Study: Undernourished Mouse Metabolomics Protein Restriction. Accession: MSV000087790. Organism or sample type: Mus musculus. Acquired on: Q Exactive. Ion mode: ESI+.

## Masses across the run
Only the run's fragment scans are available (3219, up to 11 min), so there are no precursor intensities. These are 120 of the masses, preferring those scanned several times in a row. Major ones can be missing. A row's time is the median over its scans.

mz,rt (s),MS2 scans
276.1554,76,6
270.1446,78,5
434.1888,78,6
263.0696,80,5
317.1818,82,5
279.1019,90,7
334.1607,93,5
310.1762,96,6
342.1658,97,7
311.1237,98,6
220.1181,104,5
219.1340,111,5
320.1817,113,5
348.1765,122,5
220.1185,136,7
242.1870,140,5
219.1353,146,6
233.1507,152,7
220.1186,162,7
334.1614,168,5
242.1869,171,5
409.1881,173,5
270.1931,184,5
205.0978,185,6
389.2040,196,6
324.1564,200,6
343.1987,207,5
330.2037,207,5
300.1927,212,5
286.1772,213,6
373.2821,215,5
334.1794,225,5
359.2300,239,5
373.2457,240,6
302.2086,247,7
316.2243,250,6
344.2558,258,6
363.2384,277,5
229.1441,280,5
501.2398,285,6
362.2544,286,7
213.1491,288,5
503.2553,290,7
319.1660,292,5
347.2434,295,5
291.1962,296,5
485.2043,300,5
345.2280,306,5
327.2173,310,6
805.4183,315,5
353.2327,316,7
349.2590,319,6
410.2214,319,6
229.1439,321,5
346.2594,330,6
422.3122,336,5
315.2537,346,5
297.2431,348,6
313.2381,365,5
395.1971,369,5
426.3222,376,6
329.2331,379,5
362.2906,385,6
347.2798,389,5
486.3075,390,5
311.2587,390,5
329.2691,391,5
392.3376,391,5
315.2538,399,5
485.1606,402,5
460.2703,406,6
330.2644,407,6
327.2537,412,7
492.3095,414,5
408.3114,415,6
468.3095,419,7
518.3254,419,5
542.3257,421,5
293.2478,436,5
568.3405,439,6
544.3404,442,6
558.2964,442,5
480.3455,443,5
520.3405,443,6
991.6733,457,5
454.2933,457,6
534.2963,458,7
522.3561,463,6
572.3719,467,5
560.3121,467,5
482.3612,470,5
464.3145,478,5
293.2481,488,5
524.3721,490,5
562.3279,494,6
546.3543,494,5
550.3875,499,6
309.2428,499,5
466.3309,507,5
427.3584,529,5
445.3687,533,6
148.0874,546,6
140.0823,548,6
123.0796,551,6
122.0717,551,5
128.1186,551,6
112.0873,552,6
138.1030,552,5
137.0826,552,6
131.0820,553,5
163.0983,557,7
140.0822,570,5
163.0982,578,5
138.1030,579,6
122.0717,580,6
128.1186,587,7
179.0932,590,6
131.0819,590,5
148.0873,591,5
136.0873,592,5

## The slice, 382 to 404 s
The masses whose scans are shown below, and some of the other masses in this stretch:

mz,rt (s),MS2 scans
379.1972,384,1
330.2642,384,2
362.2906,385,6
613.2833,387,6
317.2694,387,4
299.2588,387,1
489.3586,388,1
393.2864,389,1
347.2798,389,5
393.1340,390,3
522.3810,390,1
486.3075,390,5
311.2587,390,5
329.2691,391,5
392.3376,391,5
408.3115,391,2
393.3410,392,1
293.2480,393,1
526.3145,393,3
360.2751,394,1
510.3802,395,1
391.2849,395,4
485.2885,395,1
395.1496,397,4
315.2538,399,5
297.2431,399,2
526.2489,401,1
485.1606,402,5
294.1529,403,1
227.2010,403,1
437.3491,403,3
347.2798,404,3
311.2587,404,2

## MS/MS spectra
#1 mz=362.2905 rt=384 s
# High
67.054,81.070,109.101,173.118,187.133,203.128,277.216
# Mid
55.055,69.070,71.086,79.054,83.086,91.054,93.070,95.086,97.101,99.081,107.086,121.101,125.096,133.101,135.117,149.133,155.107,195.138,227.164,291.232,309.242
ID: Likely formula C19H36O5 ([M+NH4]+, ion C19H40NO5+). Likely class: Fatty Acyls.
Peaks:
  55.055 = C4H7+
  67.054 = C5H7+
  69.070 = C5H9+
  71.086 = C5H11+
  79.054 = C6H7+
  81.070 = C6H9+
  83.086 = C6H11+
  91.054 = C7H7+
  93.070 = C7H9+
  95.086 = C7H11+
  97.101 = C7H13+
  99.081 = C6H11O+
  107.086 = C8H11+
  109.101 = C8H13+
  121.101 = C9H13+
  125.096 = C8H13O+
  133.101 = C10H13+
  135.117 = C10H15+
  149.133 = C11H17+
  155.107 = C9H15O2+
  173.118 = C9H17O3+ (C10H23NO2 lost)
  187.133 = C10H19O3+ (C9H21NO2 lost)
  195.138 = C12H19O2+
  203.128 = C10H19O4+ (C9H21NO lost)
  277.216 = C18H29O2+
  291.232 = C19H31O2+
  309.242 = C19H33O3+ (2 H2O + NH3 lost)

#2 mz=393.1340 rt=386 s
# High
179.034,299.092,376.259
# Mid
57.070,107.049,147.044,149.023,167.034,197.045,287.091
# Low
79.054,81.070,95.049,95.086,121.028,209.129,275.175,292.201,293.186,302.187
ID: Likely formula C23H20O6 ([M+H]+, ion C23H21O6+).
Peaks:
  57.070 = C4H9+
  107.049 = C7H7O+
  121.028 = C7H5O2+
  147.044 = C9H7O2+
  149.023 = C8H5O3+
  167.034 = C8H7O4+
  179.034 = C9H7O4+
  197.045 = C9H9O5+ (C14H12O lost)
  287.091 = C16H15O5+ (C7H6O lost)
  299.092 = C17H15O5+ (C6H6O lost)
Structure candidates for C23H20O6 [M+H]+, most likely first:
  COc1cc(O)c(Cc2ccccc2O)c(O)c1C(=O)C=Cc1ccc(O)cc1, p=0.16
  Methylphelligrin B, COc1cc(O)c2c(c1Cc1ccccc1O)OC(c1ccc(O)cc1)CC2=O, p=0.12
  methylphelligrin A, COc1cc2c(c(O)c1Cc1ccccc1O)C(=O)CC(c1ccc(O)cc1)O2, p=0.07
  COc1cc(O)c(Cc2ccccc2O)c2c1C(=O)CC(c1ccc(O)cc1)O2 (in silico), p=0.04
  something else, p=0.61

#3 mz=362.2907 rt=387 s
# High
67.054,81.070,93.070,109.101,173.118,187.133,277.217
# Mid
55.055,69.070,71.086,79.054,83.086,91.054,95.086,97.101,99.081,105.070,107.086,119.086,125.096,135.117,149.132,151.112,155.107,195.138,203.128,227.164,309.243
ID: Likely formula C19H36O5 ([M+NH4]+, ion C19H40NO5+). Likely class: Fatty Acyls.
Peaks:
  55.055 = C4H7+
  67.054 = C5H7+
  69.070 = C5H9+
  71.086 = C5H11+
  79.054 = C6H7+
  81.070 = C6H9+
  83.086 = C6H11+
  91.054 = C7H7+
  93.070 = C7H9+
  95.086 = C7H11+
  97.101 = C7H13+
  99.081 = C6H11O+
  105.070 = C8H9+
  107.086 = C8H11+
  109.101 = C8H13+
  119.086 = C9H11+
  125.096 = C8H13O+
  135.117 = C10H15+
  149.132 = C11H17+
  151.112 = C10H15O+
  155.107 = C9H15O2+
  173.118 = C9H17O3+ (C10H23NO2 lost)
  187.133 = C10H19O3+ (C9H21NO2 lost)
  195.138 = C12H19O2+
  203.128 = C10H19O4+ (C9H21NO lost)
  277.217 = C18H29O2+
  309.243 = C19H33O3+ (2 H2O + NH3 lost)

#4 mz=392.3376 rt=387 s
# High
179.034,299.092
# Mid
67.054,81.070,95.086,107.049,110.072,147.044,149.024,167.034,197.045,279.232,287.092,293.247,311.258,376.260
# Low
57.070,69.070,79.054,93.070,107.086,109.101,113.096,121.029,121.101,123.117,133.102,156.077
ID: Low-mass fragments fit 121.101 C9H13+, 113.096 C7H13O+, 110.072 C5H8N3+, 109.101 C8H13+, 107.049 C7H7O+, 95.086 C7H11+, 93.070 C7H9+, 81.070 C6H9+, 79.054 C6H7+, 67.054 C5H7+, 57.070 C4H9+.

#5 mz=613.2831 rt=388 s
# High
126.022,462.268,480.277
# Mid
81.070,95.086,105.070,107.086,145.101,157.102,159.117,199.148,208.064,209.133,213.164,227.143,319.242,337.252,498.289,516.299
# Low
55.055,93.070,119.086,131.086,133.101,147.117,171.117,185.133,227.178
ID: Composition C26H49N2O10S2+; not identified further.
Peaks:
  55.055 = C4H7+
  81.070 = C6H9+
  93.070 = C7H9+
  95.086 = C7H11+
  105.070 = C8H9+
  107.086 = C8H11+
  119.086 = C9H11+
  126.022 = C2H8NO3S+
  131.086 = C10H11+
  133.101 = C10H13+
  145.101 = C11H13+
  147.117 = C11H15+
  157.102 = C12H13+
  159.117 = C12H15+
  171.117 = C13H15+
  185.133 = C14H17+
  199.148 = C15H19+
  208.064 = C7H14NO4S+
  213.164 = C16H21+
  227.143 = C16H19O+
  516.299 = C26H46NO7S+ (H3NO3S lost)

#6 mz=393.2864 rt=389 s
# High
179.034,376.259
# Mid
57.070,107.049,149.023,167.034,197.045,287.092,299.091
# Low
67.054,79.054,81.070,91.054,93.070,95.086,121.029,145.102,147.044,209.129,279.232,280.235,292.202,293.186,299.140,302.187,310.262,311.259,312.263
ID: Likely CC(C)(C)C(=O)Nc1cc(NC(=O)C(C)(C)C)cc(NC(=O)C(C)(C)C)c1 (C21H33N3O3, [M+NH4]+).

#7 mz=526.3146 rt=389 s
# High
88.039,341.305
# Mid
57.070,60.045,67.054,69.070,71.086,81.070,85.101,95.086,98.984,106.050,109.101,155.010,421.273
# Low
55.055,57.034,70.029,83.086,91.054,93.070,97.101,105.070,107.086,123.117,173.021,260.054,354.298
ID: A weak lead: LPS 18:0, C24H48NO9P, [M+H]+.
Peaks:
  55.055 = C4H7+
  57.034 = C3H5O+
  57.070 = C4H9+
  60.045 = C2H6NO+
  67.054 = C5H7+
  69.070 = C5H9+
  70.029 = C3H4NO+
  71.086 = C5H11+
  81.070 = C6H9+
  83.086 = C6H11+
  85.101 = C6H13+
  88.039 = C3H6NO2+
  91.054 = C7H7+
  93.070 = C7H9+
  95.086 = C7H11+
  97.101 = C7H13+
  98.984 = H4O4P+
  106.050 = C3H8NO3+
  107.086 = C8H11+
  109.101 = C8H13+
  155.010 = C3H8O5P+
  173.021 = C3H10O6P+
  341.305 = C21H41O3+ (C3H8NO6P lost)
  421.273 = C21H42O6P+ (C3H7NO3 lost)

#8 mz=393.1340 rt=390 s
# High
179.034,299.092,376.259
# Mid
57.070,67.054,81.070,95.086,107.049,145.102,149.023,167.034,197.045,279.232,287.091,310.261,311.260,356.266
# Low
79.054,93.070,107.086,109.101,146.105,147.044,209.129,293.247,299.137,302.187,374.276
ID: Likely formula C23H20O6 ([M+H]+, ion C23H21O6+).
Peaks:
  57.070 = C4H9+
  67.054 = C5H7+
  79.054 = C6H7+
  81.070 = C6H9+
  93.070 = C7H9+
  95.086 = C7H11+
  107.049 = C7H7O+
  107.086 = C8H11+
  109.101 = C8H13+
  145.102 = C11H13+
  147.044 = C9H7O2+
  149.023 = C8H5O3+
  167.034 = C8H7O4+
  179.034 = C9H7O4+
  197.045 = C9H9O5+ (C14H12O lost)
  287.091 = C16H15O5+ (C7H6O lost)
  299.092 = C17H15O5+ (C6H6O lost)
Structure candidates for C23H20O6 [M+H]+, most likely first:
  COc1cc(O)c(Cc2ccccc2O)c(O)c1C(=O)C=Cc1ccc(O)cc1, p=0.18
  Methylphelligrin B, COc1cc(O)c2c(c1Cc1ccccc1O)OC(c1ccc(O)cc1)CC2=O, p=0.08
  COc1cc(O)c(Cc2ccccc2O)c2c1C(=O)CC(c1ccc(O)cc1)O2 (in silico), p=0.04
  something else, p=0.70

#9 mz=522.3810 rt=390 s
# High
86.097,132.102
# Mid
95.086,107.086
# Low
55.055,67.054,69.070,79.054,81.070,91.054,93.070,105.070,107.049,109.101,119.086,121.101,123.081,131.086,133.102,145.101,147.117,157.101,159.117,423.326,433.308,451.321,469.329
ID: Tentative composition C30H52NO6+. A better scan would help confirm this.
Peaks:
  55.055 = C4H7+
  69.070 = C5H9+
  79.054 = C6H7+
  81.070 = C6H9+
  93.070 = C7H9+
  95.086 = C7H11+
  105.070 = C8H9+
  107.086 = C8H11+
  109.101 = C8H13+
  119.086 = C9H11+
  121.101 = C9H13+
  123.081 = C8H11O+
  131.086 = C10H11+
  133.102 = C10H13+
  145.101 = C11H13+
  147.117 = C11H15+
  157.101 = C12H13+
  159.117 = C12H15+
  423.326 = C29H43O2+
  451.321 = C30H43O3+

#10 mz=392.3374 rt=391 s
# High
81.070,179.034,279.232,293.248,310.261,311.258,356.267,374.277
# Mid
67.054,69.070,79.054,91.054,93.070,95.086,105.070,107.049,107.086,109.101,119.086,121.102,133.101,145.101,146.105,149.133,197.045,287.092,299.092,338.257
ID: Low-mass fragments fit 149.133 C11H17+, 145.101 C11H13+, 133.101 C10H13+, 121.102 C9H13+, 119.086 C9H11+, 109.101 C8H13+, 107.086 C8H11+, 107.049 C7H7O+, 105.070 C8H9+, 95.086 C7H11+, 93.070 C7H9+, 91.054 C7H7+, 81.070 C6H9+, 79.054 C6H7+, 69.070 C5H9+, 67.054 C5H7+.

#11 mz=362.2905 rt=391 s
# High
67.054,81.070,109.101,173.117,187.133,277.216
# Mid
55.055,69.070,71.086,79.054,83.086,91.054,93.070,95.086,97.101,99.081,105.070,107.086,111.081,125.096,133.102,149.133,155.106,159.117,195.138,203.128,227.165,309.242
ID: Likely formula C19H36O5 ([M+NH4]+, ion C19H40NO5+).
Peaks:
  55.055 = C4H7+
  67.054 = C5H7+
  69.070 = C5H9+
  71.086 = C5H11+
  79.054 = C6H7+
  81.070 = C6H9+
  83.086 = C6H11+
  91.054 = C7H7+
  93.070 = C7H9+
  95.086 = C7H11+
  97.101 = C7H13+
  99.081 = C6H11O+
  105.070 = C8H9+
  107.086 = C8H11+
  109.101 = C8H13+
  111.081 = C7H11O+
  125.096 = C8H13O+
  133.102 = C10H13+
  149.133 = C11H17+
  155.106 = C9H15O2+
  159.117 = C12H15+
  173.117 = C9H17O3+ (C10H23NO2 lost)
  187.133 = C10H19O3+ (C9H21NO2 lost)
  195.138 = C12H19O2+
  203.128 = C10H19O4+ (C9H21NO lost)
  277.216 = C18H29O2+
  309.242 = C19H33O3+ (2 H2O + NH3 lost)

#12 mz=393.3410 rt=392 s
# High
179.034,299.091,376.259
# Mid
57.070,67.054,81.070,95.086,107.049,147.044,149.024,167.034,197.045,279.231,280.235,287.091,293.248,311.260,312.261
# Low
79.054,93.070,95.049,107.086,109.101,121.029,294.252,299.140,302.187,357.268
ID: Low-mass fragments fit 109.101 C8H13+, 107.086 C8H11+, 107.049 C7H7O+, 95.086 C7H11+, 95.049 C6H7O+, 93.070 C7H9+, 81.070 C6H9+, 79.054 C6H7+, 67.054 C5H7+, 57.070 C4H9+.

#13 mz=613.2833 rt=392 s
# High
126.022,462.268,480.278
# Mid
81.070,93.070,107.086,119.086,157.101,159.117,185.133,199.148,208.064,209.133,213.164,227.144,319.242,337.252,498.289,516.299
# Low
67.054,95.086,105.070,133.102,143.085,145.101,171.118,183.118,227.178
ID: Composition C26H49N2O10S2+; not identified further. Likely class: Steroids and steroid derivatives.
Peaks:
  67.054 = C5H7+
  81.070 = C6H9+
  93.070 = C7H9+
  95.086 = C7H11+
  105.070 = C8H9+
  107.086 = C8H11+
  119.086 = C9H11+
  126.022 = C2H8NO3S+
  133.102 = C10H13+
  143.085 = C11H11+
  145.101 = C11H13+
  157.101 = C12H13+
  159.117 = C12H15+
  171.118 = C13H15+
  183.118 = C14H15+
  185.133 = C14H17+
  199.148 = C15H19+
  208.064 = C7H14NO4S+
  213.164 = C16H21+
  227.144 = C16H19O+
  516.299 = C26H46NO7S+ (H3NO3S lost)

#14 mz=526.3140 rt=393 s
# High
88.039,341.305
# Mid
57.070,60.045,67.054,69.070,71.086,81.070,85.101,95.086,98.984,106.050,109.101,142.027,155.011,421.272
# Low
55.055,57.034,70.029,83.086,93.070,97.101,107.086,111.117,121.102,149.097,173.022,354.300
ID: A weak lead: LPS 18:0, C24H48NO9P, [M+H]+.
Peaks:
  55.055 = C4H7+
  57.034 = C3H5O+
  57.070 = C4H9+
  60.045 = C2H6NO+
  67.054 = C5H7+
  69.070 = C5H9+
  70.029 = C3H4NO+
  71.086 = C5H11+
  81.070 = C6H9+
  83.086 = C6H11+
  85.101 = C6H13+
  88.039 = C3H6NO2+
  93.070 = C7H9+
  95.086 = C7H11+
  97.101 = C7H13+
  98.984 = H4O4P+
  106.050 = C3H8NO3+
  107.086 = C8H11+
  109.101 = C8H13+
  121.102 = C9H13+
  142.027 = C2H9NO4P+
  149.097 = C10H13O+
  155.011 = C3H8O5P+
  173.022 = C3H10O6P+
  341.305 = C21H41O3+ (C3H8NO6P lost)
  354.300 = C21H40NO3+ (C3H9O6P lost)
  421.272 = C21H42O6P+ (C3H7NO3 lost)

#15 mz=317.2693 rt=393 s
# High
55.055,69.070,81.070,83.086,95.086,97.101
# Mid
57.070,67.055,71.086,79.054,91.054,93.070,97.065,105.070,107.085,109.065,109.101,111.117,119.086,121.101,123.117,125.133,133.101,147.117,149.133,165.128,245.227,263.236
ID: [M+H]+ of C18H36O4; probably 9,10-Dihydroxystearic acid, CCCCCCCCC(O)C(O)CCCCCCCC(=O)O or a near isomer. Likely class: Fatty Acyls.
Peaks:
  55.055 = C4H7+
  57.070 = C4H9+
  67.055 = C5H7+
  69.070 = C5H9+
  71.086 = C5H11+
  79.054 = C6H7+
  81.070 = C6H9+
  83.086 = C6H11+
  91.054 = C7H7+
  93.070 = C7H9+
  95.086 = C7H11+
  97.065 = C6H9O+
  97.101 = C7H13+
  105.070 = C8H9+
  107.085 = C8H11+
  109.065 = C7H9O+
  109.101 = C8H13+
  111.117 = C8H15+
  119.086 = C9H11+
  121.101 = C9H13+
  123.117 = C9H15+
  125.133 = C9H17+ (C9H20O4 lost)
  133.101 = C10H13+
  147.117 = C11H15+
  149.133 = C11H17+
  165.128 = C11H17O+
  245.227 = C18H29+
  263.236 = C18H31O+ (3 H2O lost)

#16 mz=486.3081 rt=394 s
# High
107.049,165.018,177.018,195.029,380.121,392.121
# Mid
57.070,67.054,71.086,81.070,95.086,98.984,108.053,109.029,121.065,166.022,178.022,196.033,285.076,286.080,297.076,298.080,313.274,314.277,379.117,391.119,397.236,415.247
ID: Likely formula C25H40O8 ([M+NH4]+, ion C25H44NO8+). A better scan would help confirm this.
Peaks:
  57.070 = C4H9+
  67.054 = C5H7+
  71.086 = C5H11+
  81.070 = C6H9+
  95.086 = C7H11+
  107.049 = C7H7O+
  109.029 = C6H5O2+
  121.065 = C8H9O+
  165.018 = C8H5O4+
  177.018 = C9H5O4+
  195.029 = C9H7O5+
  313.274 = C19H37O3+ (C6H7NO5 lost)
  397.236 = C25H33O4+
  415.247 = C25H35O5+

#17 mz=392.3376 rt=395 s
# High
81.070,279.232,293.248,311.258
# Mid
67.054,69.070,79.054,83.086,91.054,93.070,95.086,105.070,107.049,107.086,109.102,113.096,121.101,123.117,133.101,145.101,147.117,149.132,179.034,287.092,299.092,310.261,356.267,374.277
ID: Low-mass fragments fit 149.132 C11H17+, 147.117 C11H15+, 145.101 C11H13+, 133.101 C10H13+, 123.117 C9H15+, 121.101 C9H13+, 113.096 C7H13O+, 109.102 C8H13+, 107.086 C8H11+, 107.049 C7H7O+, 105.070 C8H9+, 95.086 C7H11+, 93.070 C7H9+, 91.054 C7H7+, 83.086 C6H11+, 81.070 C6H9+, 79.054 C6H7+, 69.070 C5H9+, 67.054 C5H7+. Formula candidates: C21H46NO5+, score 0.35.

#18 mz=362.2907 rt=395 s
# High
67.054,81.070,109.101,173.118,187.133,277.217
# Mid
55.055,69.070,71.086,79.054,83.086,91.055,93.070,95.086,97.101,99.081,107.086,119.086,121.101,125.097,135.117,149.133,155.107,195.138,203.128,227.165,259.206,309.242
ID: Likely formula C19H36O5 ([M+NH4]+, ion C19H40NO5+).
Peaks:
  55.055 = C4H7+
  67.054 = C5H7+
  69.070 = C5H9+
  71.086 = C5H11+
  79.054 = C6H7+
  81.070 = C6H9+
  83.086 = C6H11+
  91.055 = C7H7+
  93.070 = C7H9+
  95.086 = C7H11+
  97.101 = C7H13+
  99.081 = C6H11O+
  107.086 = C8H11+
  109.101 = C8H13+
  119.086 = C9H11+
  121.101 = C9H13+
  125.097 = C8H13O+
  135.117 = C10H15+
  149.133 = C11H17+
  155.107 = C9H15O2+
  173.118 = C9H17O3+ (C10H23NO2 lost)
  187.133 = C10H19O3+ (C9H21NO2 lost)
  195.138 = C12H19O2+
  203.128 = C10H19O4+ (C9H21NO lost)
  259.206 = C18H27O+
  277.217 = C18H29O2+
  309.242 = C19H33O3+ (2 H2O + NH3 lost)

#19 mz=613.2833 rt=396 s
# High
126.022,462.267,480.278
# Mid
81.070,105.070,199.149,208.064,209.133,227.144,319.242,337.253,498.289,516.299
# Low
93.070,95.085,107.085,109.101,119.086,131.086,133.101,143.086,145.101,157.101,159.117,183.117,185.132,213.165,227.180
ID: Tentatively 3-Sulfocholyltaurine, CC(CCC(=O)NCCS(=O)(=O)O)C1CCC2C3C(O)CC4CC(OS(=O)(=O)O)CCC4(C)C3CC(O)C12C or a related isomer (C26H45NO10S2, [M+NH4]+).
Peaks:
  81.070 = C6H9+
  93.070 = C7H9+
  95.085 = C7H11+
  105.070 = C8H9+
  107.085 = C8H11+
  109.101 = C8H13+
  119.086 = C9H11+
  126.022 = C2H8NO3S+
  131.086 = C10H11+
  133.101 = C10H13+
  143.086 = C11H11+
  145.101 = C11H13+
  157.101 = C12H13+
  159.117 = C12H15+
  183.117 = C14H15+
  185.132 = C14H17+
  199.149 = C15H19+
  208.064 = C7H14NO4S+
  213.165 = C16H21+
  227.144 = C16H19O+
  227.180 = C17H23+
  516.299 = C26H46NO7S+ (H3NO3S lost)
Structure candidates for C26H45NO10S2 [M+NH4]+, most likely first:
  3-Sulfocholyltaurine, CC(CCC(=O)NCCS(=O)(=O)O)C1CCC2C3C(O)CC4CC(OS(=O)(=O)O)CCC4(C)C3CC(O)C12C, p=0.26
  CC(CCC(=O)NCCS(=O)(=O)O)C1CCC2C3C(OS(=O)(=O)O)CC4CC(O)CCC4(C)C3CC(O)C12C, p=0.16
  something else, p=0.58

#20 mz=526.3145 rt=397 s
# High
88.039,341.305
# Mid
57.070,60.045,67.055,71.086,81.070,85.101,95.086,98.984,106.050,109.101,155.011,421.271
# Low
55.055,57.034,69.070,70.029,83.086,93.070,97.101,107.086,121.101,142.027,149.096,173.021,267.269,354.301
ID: A weak lead: LPS 18:0, C24H48NO9P, [M+H]+.
Peaks:
  55.055 = C4H7+
  57.034 = C3H5O+
  57.070 = C4H9+
  60.045 = C2H6NO+
  67.055 = C5H7+
  69.070 = C5H9+
  70.029 = C3H4NO+
  71.086 = C5H11+
  81.070 = C6H9+
  83.086 = C6H11+
  85.101 = C6H13+
  88.039 = C3H6NO2+
  93.070 = C7H9+
  95.086 = C7H11+
  97.101 = C7H13+
  98.984 = H4O4P+
  106.050 = C3H8NO3+
  107.086 = C8H11+
  109.101 = C8H13+
  121.101 = C9H13+
  142.027 = C2H9NO4P+
  149.096 = C10H13O+
  155.011 = C3H8O5P+
  173.021 = C3H10O6P+
  267.269 = C18H35O+
  341.305 = C21H41O3+ (C3H8NO6P lost)
  354.301 = C21H40NO3+ (C3H9O6P lost)
  421.271 = C21H42O6P+ (C3H7NO3 lost)

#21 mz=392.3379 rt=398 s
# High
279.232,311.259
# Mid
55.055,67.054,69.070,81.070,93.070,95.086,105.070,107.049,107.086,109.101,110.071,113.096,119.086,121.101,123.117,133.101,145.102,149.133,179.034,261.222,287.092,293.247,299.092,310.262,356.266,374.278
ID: Low-mass fragments fit 149.133 C11H17+, 145.102 C11H13+, 133.101 C10H13+, 123.117 C9H15+, 121.101 C9H13+, 119.086 C9H11+, 113.096 C7H13O+, 110.071 C5H8N3+, 109.101 C8H13+, 107.086 C8H11+, 107.049 C7H7O+, 105.070 C8H9+, 95.086 C7H11+, 93.070 C7H9+, 81.070 C6H9+, 69.070 C5H9+, 67.054 C5H7+, 55.055 C4H7+. Possible markers: 110.071 (histidine immonium). Formula candidates: C21H46NO5+, score 0.40.

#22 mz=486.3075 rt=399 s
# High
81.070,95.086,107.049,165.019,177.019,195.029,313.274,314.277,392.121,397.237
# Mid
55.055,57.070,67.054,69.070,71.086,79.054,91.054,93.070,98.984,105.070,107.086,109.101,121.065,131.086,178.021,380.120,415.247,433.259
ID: Likely formula C25H40O8 ([M+NH4]+, ion C25H44NO8+). A better scan would help confirm this.
Peaks:
  55.055 = C4H7+
  57.070 = C4H9+
  67.054 = C5H7+
  69.070 = C5H9+
  71.086 = C5H11+
  79.054 = C6H7+
  81.070 = C6H9+
  91.054 = C7H7+
  93.070 = C7H9+
  95.086 = C7H11+
  105.070 = C8H9+
  107.049 = C7H7O+
  107.086 = C8H11+
  109.101 = C8H13+
  121.065 = C8H9O+
  131.086 = C10H11+
  165.019 = C8H5O4+
  177.019 = C9H5O4+
  195.029 = C9H7O5+
  313.274 = C19H37O3+ (C6H7NO5 lost)
  397.237 = C25H33O4+
  415.247 = C25H35O5+
  433.259 = C25H37O6+ (2 H2O + NH3 lost)

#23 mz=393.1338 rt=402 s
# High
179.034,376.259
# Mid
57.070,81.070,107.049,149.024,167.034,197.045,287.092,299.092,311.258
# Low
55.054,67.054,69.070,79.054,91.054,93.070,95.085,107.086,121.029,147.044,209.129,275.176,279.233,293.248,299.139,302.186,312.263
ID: Likely formula C23H20O6 ([M+H]+, ion C23H21O6+). Likely class: Diarylheptanoids.
Peaks:
  57.070 = C4H9+
  67.054 = C5H7+
  81.070 = C6H9+
  91.054 = C7H7+
  93.070 = C7H9+
  95.085 = C7H11+
  107.049 = C7H7O+
  107.086 = C8H11+
  121.029 = C7H5O2+
  147.044 = C9H7O2+
  149.024 = C8H5O3+
  167.034 = C8H7O4+
  179.034 = C9H7O4+
  197.045 = C9H9O5+ (C14H12O lost)
  287.092 = C16H15O5+ (C7H6O lost)
  299.092 = C17H15O5+ (C6H6O lost)
Structure candidates for C23H20O6 [M+H]+, most likely first:
  COc1cc(O)c(Cc2ccccc2O)c(O)c1C(=O)C=Cc1ccc(O)cc1, p=0.18
  Methylphelligrin B, COc1cc(O)c2c(c1Cc1ccccc1O)OC(c1ccc(O)cc1)CC2=O, p=0.08
  COc1cc(O)c(Cc2ccccc2O)c2c1C(=O)CC(c1ccc(O)cc1)O2 (in silico), p=0.04
  something else, p=0.70

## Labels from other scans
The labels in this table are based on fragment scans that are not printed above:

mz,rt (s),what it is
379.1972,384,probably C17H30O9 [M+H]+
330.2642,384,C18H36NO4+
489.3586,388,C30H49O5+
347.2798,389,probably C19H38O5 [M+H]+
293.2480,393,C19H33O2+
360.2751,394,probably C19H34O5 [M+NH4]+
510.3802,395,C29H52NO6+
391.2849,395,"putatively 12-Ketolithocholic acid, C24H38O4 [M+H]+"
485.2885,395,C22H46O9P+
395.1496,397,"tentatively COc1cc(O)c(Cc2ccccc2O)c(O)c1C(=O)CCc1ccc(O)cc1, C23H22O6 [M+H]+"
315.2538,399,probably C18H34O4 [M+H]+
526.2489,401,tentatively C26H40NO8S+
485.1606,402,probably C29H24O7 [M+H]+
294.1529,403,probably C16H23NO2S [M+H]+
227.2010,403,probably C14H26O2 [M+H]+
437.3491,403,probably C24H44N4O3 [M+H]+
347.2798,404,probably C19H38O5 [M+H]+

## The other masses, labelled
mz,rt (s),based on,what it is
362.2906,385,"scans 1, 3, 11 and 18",probably C19H36O5 [M+NH4]+
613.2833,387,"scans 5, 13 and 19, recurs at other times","tentatively 3-Sulfocholyltaurine or an isomer, C26H45NO10S2 [M+NH4]+ (perhaps background, or a peak's tail)"
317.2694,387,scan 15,"likely 9,10-Dihydroxystearic acid or an isomer, C18H36O4 [M+H]+"
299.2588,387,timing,"probably [M+H-H2O]+ of the molecule that gives 317.2694 (likely 9,10-Dihydroxystearic acid or an isomer)"
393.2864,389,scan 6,"likely CC(C)(C)C(=O)Nc1cc(NC(=O)C(C)(C)C)cc(NC(=O)C(C)(C)C)c1, C21H33N3O3 [M+NH4]+, usually a lab contaminant"
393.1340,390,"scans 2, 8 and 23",probably C23H20O6 [M+H]+
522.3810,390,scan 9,tentatively C30H52NO6+
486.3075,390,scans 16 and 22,probably C25H40O8 [M+NH4]+
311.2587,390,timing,probably [M+H-2H2O]+ of the molecule that gives 347.2798 (C19H38O5)
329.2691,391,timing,probably [M+H-H2O]+ of the molecule that gives 347.2798 (C19H38O5)
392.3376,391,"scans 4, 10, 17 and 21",not assigned
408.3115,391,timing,probably [M+NH4]+ of the molecule that gives 391.2849 (putatively 12-Ketolithocholic acid)
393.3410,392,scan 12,not assigned
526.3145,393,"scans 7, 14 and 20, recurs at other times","tentatively LPS 18:0, C24H48NO9P [M+H]+ (perhaps background, or a peak's tail)"
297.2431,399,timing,probably [M+H-H2O]+ of the molecule that gives 315.2538 (C18H34O4)
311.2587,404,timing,probably [M+H-2H2O]+ of the molecule that gives 347.2798 (C19H38O5)

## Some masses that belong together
- At 387 s, 2 masses probably come from one molecule, likely 9,10-Dihydroxystearic acid or an isomer (C18H36O4): 317.2694 [M+H]+ and 299.2588 [M+H-H2O]+.
- At 389 s, 3 masses probably come from one molecule, C19H38O5: 347.2798 [M+H]+, 329.2691 [M+H-H2O]+ and 311.2587 [M+H-2H2O]+.
- At 395 s, 2 masses probably come from one molecule, putatively 12-Ketolithocholic acid (C24H38O4): 391.2849 [M+H]+ and 408.3115 [M+NH4]+.
- At 399 s, 2 masses probably come from one molecule, C18H34O4: 315.2538 [M+H]+ and 297.2431 [M+H-H2O]+.
- At 404 s, 2 masses probably come from one molecule, C19H38O5: 347.2798 [M+H]+ and 311.2587 [M+H-2H2O]+.